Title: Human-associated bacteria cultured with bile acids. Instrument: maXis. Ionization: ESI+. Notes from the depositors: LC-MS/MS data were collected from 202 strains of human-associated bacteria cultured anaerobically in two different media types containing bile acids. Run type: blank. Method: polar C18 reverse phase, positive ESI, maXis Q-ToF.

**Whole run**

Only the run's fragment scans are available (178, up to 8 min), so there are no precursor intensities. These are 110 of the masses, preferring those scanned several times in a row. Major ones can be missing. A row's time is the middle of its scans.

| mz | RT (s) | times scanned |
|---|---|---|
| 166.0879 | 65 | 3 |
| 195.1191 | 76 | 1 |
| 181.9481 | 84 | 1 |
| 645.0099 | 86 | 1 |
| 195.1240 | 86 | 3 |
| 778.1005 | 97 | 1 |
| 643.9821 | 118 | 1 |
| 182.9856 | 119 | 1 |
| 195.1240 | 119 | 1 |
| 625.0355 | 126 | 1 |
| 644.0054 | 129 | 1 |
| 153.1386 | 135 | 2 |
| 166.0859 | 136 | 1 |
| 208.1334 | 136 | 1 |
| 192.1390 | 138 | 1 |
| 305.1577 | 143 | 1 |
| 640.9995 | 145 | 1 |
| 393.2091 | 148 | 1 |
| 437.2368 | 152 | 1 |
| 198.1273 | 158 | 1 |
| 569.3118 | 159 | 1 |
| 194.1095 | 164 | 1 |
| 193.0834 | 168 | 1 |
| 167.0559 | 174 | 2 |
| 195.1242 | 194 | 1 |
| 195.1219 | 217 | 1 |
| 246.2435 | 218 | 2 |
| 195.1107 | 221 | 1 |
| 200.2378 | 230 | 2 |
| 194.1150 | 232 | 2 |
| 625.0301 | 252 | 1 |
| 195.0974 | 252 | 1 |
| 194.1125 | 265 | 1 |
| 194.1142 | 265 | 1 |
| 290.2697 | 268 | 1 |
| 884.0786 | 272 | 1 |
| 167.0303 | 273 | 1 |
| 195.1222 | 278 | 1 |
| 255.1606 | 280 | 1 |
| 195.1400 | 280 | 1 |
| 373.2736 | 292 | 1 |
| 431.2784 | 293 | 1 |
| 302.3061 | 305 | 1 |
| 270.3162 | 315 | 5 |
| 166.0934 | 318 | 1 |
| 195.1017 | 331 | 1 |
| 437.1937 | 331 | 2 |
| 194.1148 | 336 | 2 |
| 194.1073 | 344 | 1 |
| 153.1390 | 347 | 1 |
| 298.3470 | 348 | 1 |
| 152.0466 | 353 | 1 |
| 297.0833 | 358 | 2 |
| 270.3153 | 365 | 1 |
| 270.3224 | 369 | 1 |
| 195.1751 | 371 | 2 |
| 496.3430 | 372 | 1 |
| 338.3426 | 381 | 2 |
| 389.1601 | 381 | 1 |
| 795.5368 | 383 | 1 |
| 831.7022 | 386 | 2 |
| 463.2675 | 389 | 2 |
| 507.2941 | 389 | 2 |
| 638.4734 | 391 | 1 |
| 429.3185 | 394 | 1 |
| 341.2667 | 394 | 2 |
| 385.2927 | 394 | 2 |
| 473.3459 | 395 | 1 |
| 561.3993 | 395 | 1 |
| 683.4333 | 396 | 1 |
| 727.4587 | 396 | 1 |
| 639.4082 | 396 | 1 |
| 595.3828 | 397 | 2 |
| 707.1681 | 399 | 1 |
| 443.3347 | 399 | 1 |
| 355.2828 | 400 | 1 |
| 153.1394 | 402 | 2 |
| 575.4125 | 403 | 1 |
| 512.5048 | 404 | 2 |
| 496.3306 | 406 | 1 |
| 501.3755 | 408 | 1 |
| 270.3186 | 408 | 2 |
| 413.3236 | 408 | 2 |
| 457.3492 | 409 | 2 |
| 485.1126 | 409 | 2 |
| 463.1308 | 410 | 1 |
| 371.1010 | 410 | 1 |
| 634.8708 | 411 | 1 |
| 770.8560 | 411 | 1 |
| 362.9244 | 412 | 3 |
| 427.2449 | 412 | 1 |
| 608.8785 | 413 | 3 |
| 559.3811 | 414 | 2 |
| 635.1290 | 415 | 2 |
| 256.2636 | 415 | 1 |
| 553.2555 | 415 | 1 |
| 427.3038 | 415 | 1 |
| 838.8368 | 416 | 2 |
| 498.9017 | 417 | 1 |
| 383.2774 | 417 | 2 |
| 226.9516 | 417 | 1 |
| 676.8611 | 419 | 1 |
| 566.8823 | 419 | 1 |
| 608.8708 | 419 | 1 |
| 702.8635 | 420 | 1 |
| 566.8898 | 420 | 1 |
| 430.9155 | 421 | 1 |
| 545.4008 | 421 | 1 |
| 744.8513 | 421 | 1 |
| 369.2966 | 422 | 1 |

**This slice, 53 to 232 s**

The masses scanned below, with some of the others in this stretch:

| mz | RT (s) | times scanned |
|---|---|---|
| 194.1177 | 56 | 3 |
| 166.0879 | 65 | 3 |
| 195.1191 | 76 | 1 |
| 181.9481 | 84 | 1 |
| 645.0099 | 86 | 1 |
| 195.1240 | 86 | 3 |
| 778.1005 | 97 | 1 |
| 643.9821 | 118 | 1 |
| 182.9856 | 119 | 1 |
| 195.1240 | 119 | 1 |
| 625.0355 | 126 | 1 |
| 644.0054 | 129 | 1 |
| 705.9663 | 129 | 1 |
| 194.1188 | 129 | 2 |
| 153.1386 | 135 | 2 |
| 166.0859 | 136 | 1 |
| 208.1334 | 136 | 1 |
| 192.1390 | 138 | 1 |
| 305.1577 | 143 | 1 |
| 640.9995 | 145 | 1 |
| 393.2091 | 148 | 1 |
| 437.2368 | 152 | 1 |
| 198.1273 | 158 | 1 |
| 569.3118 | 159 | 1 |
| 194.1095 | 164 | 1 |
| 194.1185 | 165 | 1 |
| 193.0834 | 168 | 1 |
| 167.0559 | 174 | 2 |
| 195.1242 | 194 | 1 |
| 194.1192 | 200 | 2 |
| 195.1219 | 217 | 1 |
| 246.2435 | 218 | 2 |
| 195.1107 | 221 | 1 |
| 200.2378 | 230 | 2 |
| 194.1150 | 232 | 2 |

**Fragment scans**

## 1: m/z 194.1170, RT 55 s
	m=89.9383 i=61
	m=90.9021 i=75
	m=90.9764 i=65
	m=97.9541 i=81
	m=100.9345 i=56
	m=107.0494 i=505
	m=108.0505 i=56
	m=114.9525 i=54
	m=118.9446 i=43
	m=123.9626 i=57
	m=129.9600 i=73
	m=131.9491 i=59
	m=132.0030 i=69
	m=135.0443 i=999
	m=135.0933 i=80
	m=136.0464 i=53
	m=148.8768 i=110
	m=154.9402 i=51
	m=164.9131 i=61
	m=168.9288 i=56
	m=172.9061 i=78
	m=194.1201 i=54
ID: Ion formula C11H16NO2+; adduct and structure open. A better scan would help confirm this.
Candidates, with the chance of each:
(4-carboxyphenyl)methyl-trimethylazanium, C[N+](C)(C)Cc1ccc(C(=O)O)cc1 as [M]+ (0.13)
2-phenyl-2-(trimethylazaniumyl)acetate, C[N+](C)(C)C(C(=O)[O-])c1ccccc1 as [M+H]+ (0.03)
C[N+](C)(C)CC(=O)c1ccc(O)cc1 as [M]+ (in silico) (0.03)
something else (0.81)
Assigned peaks:
107.0494 = C7H7O+ (C4H9NO lost)
135.0443 = C8H7O2+ (C3H9N lost)

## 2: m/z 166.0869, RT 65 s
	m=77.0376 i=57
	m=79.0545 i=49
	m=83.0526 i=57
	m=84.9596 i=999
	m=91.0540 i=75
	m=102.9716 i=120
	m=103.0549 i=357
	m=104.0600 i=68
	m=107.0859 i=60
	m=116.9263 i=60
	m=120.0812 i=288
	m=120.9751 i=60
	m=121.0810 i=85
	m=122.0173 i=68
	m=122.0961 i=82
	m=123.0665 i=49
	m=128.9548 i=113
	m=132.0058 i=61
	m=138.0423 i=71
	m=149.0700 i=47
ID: Ion formula C9H12NO2+; adduct and structure open. Much of the strong signal is not assigned to this ion.

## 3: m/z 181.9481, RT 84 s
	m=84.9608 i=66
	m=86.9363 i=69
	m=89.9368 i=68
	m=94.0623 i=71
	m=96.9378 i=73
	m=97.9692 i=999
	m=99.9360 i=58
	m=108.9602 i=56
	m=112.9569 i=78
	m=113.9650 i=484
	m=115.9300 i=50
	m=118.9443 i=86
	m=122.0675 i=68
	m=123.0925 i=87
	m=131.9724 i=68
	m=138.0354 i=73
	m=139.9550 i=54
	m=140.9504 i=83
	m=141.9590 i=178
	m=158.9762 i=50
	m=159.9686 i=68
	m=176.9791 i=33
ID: Likely inorganic or metal-containing ion.

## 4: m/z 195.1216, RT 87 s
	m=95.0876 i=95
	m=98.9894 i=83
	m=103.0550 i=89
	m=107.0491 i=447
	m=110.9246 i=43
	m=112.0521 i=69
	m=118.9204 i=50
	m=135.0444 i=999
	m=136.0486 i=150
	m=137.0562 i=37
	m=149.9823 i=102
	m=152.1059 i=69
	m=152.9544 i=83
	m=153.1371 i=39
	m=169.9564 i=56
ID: Tentative composition C11H16NO2+. What was isolated is the M+1 isotope of that ion.

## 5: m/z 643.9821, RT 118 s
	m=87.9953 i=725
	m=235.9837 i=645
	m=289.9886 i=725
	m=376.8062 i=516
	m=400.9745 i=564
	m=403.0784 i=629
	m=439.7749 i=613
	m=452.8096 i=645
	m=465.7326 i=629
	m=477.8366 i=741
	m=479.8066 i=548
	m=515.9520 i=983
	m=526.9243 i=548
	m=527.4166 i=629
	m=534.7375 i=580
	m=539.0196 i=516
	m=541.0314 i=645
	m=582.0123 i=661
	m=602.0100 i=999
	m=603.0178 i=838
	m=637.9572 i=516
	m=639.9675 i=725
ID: Likely inorganic or metal-containing ion.

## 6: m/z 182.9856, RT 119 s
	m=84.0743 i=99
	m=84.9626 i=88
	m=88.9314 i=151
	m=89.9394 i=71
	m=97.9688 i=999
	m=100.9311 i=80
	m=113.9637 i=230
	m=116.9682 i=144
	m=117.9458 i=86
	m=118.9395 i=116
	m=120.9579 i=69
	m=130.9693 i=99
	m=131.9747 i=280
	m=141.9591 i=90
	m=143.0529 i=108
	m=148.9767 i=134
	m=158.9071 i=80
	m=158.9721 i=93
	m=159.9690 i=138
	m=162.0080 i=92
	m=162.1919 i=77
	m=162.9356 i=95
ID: Likely inorganic or metal-containing ion.

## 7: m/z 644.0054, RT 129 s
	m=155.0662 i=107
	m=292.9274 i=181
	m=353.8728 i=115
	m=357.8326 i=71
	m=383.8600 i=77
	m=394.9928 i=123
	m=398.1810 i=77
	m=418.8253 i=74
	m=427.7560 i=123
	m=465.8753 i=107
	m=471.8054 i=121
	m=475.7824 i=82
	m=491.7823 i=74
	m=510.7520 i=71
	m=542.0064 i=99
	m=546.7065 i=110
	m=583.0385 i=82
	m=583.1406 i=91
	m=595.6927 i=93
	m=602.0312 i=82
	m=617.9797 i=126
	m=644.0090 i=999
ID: Likely inorganic or metal-containing ion.

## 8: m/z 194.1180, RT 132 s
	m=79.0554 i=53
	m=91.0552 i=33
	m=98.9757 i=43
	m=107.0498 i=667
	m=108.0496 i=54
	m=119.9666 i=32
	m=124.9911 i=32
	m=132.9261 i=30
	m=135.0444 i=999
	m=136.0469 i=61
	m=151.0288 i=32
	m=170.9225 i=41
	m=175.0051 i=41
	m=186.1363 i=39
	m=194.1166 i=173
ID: Ion formula C11H16NO2+; adduct and structure open. A better scan would help confirm this.
Assigned peaks:
107.0498 = C7H7O+ (C4H9NO lost)
135.0444 = C8H7O2+ (C3H9N lost)
194.1166 = C11H16NO2+ precursor

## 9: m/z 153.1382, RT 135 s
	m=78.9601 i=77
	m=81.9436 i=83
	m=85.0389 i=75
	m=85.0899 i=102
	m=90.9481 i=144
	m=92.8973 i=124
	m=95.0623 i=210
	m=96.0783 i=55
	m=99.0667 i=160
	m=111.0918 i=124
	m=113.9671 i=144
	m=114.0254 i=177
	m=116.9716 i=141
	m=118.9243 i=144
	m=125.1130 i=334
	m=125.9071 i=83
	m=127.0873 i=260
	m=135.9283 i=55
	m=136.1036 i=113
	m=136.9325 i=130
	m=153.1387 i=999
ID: Ion formula C9H17N2+; adduct and structure open. A better scan would help confirm this. Much of the strong signal is not assigned to this ion.

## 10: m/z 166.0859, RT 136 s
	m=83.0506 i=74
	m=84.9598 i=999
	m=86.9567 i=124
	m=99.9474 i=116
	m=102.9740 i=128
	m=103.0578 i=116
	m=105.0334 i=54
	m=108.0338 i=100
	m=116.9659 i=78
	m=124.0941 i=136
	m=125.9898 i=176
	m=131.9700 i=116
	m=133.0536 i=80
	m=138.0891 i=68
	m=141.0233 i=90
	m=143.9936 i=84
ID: Tentative composition C9H12NO2+. Much of the strong signal is not assigned to this ion.

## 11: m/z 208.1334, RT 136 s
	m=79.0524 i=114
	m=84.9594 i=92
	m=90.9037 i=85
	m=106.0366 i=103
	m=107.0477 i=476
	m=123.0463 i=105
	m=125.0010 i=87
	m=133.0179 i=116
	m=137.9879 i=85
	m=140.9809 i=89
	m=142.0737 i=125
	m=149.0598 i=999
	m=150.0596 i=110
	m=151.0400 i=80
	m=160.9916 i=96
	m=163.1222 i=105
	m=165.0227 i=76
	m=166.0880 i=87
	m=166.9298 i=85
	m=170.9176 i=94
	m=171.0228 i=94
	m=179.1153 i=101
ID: Ion formula C12H18NO2+; adduct and structure open.

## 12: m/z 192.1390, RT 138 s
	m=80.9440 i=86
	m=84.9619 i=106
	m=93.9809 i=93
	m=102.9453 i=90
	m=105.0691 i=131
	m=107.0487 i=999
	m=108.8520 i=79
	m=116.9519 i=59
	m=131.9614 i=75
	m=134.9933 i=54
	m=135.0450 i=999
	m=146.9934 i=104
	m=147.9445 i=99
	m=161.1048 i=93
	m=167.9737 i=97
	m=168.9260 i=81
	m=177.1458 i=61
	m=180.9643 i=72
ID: Tentative composition C12H18NO+. A better scan would help confirm this. Much of the strong signal is not assigned to this ion.

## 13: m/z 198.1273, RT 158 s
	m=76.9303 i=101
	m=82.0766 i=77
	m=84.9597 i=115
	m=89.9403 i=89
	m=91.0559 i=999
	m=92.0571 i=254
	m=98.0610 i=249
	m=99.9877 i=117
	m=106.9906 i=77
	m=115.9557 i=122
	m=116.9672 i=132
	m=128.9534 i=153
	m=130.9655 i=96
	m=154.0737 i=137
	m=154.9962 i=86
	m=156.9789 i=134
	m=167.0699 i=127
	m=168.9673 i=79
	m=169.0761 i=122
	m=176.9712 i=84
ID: Ion formula C14H16N+; adduct and structure open. A better scan would help confirm this. Much of the strong signal is not assigned to this ion.

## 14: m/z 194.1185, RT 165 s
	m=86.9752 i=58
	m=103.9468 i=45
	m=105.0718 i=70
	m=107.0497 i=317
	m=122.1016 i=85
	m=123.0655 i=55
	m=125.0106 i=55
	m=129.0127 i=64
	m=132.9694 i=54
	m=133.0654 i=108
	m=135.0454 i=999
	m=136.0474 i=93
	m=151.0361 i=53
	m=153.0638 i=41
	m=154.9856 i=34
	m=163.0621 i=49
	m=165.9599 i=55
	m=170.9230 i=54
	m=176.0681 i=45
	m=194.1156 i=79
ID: Ion formula C11H16NO2+; adduct and structure open. A better scan would help confirm this.

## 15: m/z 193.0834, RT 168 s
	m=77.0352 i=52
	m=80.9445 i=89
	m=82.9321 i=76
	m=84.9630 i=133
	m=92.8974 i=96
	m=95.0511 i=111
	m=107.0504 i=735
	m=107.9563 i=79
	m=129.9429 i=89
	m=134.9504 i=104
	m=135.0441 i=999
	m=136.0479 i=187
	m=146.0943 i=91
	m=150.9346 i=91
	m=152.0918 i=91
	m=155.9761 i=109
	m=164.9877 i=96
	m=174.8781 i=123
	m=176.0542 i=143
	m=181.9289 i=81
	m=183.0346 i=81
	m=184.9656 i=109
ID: Tentative composition C7H9N6O+. This ion alone may not settle the call. Much of the strong signal is not assigned to this ion.

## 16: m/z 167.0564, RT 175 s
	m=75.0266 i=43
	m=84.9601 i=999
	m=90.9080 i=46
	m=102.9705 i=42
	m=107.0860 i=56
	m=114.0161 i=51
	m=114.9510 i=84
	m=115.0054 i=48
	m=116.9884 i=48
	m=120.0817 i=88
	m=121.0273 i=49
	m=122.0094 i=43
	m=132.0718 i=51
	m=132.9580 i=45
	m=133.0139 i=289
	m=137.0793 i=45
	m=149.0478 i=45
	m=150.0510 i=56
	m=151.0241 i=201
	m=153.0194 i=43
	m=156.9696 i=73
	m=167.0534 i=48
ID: Tentative composition C6H15OS2+. This ion alone may not settle the call. Much of the strong signal is not assigned to this ion.

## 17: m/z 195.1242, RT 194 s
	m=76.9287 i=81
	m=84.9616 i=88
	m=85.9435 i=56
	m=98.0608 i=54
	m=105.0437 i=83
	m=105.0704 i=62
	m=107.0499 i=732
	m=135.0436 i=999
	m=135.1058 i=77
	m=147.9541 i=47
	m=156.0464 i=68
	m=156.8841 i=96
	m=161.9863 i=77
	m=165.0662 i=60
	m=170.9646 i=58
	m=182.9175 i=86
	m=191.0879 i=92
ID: By mass alone: 98.0608 C5H8NO+. Candidate ion formulas, none certain: C9H15N4O+ 0.10.

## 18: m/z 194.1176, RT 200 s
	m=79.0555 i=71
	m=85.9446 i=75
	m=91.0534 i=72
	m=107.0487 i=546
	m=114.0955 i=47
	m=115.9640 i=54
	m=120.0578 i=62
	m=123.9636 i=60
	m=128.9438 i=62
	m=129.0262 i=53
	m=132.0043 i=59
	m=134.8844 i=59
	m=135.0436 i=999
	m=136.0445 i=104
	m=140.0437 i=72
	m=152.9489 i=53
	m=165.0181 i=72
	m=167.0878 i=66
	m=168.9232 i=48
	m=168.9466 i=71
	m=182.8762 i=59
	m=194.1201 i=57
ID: Tentative composition C11H16NO2+. A better scan would help confirm this.
Assigned peaks:
91.0534 = C7H7+ (C4H9NO2 lost)
107.0487 = C7H7O+ (C4H9NO lost)
135.0436 = C8H7O2+ (C3H9N lost)

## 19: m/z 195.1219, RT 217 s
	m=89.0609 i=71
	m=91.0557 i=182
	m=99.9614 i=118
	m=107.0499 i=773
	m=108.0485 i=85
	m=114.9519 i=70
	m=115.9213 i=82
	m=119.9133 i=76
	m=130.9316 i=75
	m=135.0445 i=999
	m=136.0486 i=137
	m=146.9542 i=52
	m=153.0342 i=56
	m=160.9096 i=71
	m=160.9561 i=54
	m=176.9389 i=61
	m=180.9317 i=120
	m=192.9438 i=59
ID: Tentative composition C11H16NO2+. What was isolated is the M+1 isotope of that ion.

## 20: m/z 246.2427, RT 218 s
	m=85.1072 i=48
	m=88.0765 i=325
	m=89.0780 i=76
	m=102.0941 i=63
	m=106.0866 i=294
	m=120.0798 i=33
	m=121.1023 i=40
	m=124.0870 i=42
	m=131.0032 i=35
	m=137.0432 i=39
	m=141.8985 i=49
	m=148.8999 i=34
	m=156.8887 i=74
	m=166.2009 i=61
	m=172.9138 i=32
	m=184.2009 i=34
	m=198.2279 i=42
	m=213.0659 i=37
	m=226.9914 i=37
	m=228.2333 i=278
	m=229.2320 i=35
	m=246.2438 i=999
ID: Ion formula C14H32NO2+; adduct and structure open.
Assigned peaks:
88.0765 = C4H10NO+ (C10H22O lost)
106.0866 = C4H12NO2+ (C10H20 lost)
228.2333 = C14H30NO+ (H2O lost)
246.2438 = C14H32NO2+ precursor

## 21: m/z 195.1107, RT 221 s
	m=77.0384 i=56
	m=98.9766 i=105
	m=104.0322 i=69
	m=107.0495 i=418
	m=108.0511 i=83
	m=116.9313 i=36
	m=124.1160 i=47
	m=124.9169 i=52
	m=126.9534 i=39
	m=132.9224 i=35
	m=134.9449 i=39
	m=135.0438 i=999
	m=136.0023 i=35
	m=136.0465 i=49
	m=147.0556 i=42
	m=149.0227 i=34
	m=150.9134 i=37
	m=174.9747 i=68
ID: By mass alone: 77.0384 C6H5+.

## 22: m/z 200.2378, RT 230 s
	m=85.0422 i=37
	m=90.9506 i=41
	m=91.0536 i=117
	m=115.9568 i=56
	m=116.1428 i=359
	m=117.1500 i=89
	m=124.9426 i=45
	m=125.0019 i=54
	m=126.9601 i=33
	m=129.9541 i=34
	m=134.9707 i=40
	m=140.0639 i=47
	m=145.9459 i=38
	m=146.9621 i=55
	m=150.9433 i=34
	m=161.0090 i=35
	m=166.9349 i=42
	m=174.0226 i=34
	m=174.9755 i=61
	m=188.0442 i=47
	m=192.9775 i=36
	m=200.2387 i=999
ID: Tentative composition C13H30N+.

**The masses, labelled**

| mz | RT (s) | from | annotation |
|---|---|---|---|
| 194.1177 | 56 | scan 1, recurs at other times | probably C11H16NO2+ (perhaps background, or a peak's tail) |
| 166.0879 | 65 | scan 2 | probably C9H12NO2+ (the spectrum may be mixed) |
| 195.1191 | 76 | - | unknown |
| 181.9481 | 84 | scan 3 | probably an inorganic or metal-containing ion |
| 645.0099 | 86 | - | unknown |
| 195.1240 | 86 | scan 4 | perhaps an isotope peak of C11H16NO2+ |
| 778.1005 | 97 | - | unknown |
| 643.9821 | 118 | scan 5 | probably an inorganic or metal-containing ion |
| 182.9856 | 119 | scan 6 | probably an inorganic or metal-containing ion |
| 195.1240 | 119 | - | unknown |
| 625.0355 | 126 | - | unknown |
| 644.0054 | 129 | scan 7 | probably an inorganic or metal-containing ion |
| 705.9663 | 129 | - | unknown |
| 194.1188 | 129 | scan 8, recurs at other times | probably C11H16NO2+ (perhaps background, or a peak's tail) |
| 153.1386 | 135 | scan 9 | probably C9H17N2+ (the spectrum may be mixed) |
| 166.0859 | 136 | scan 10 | tentatively C9H12NO2+ (the spectrum may be mixed) |
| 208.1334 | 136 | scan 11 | probably C12H18NO2+ |
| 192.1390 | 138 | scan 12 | tentatively C12H18NO+ (the spectrum may be mixed) |
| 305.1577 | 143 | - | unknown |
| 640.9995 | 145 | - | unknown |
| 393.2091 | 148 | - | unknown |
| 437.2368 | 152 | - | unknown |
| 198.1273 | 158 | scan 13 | probably C14H16N+ (the spectrum may be mixed) |
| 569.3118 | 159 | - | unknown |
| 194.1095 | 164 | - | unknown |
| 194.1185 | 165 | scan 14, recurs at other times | probably C11H16NO2+ (perhaps background, or a peak's tail) |
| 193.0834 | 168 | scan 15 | tentatively C7H9N6O+ (the spectrum may be mixed) |
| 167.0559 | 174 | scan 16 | tentatively C6H15OS2+ (the spectrum may be mixed) |
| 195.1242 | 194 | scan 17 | unknown |
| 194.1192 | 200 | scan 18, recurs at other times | tentatively C11H16NO2+ (perhaps background, or a peak's tail) |
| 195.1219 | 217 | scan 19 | perhaps an isotope peak of C11H16NO2+ |
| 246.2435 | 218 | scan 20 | C14H32NO2+ |
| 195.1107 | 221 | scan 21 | unknown |
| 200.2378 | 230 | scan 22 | tentatively C13H30N+ |
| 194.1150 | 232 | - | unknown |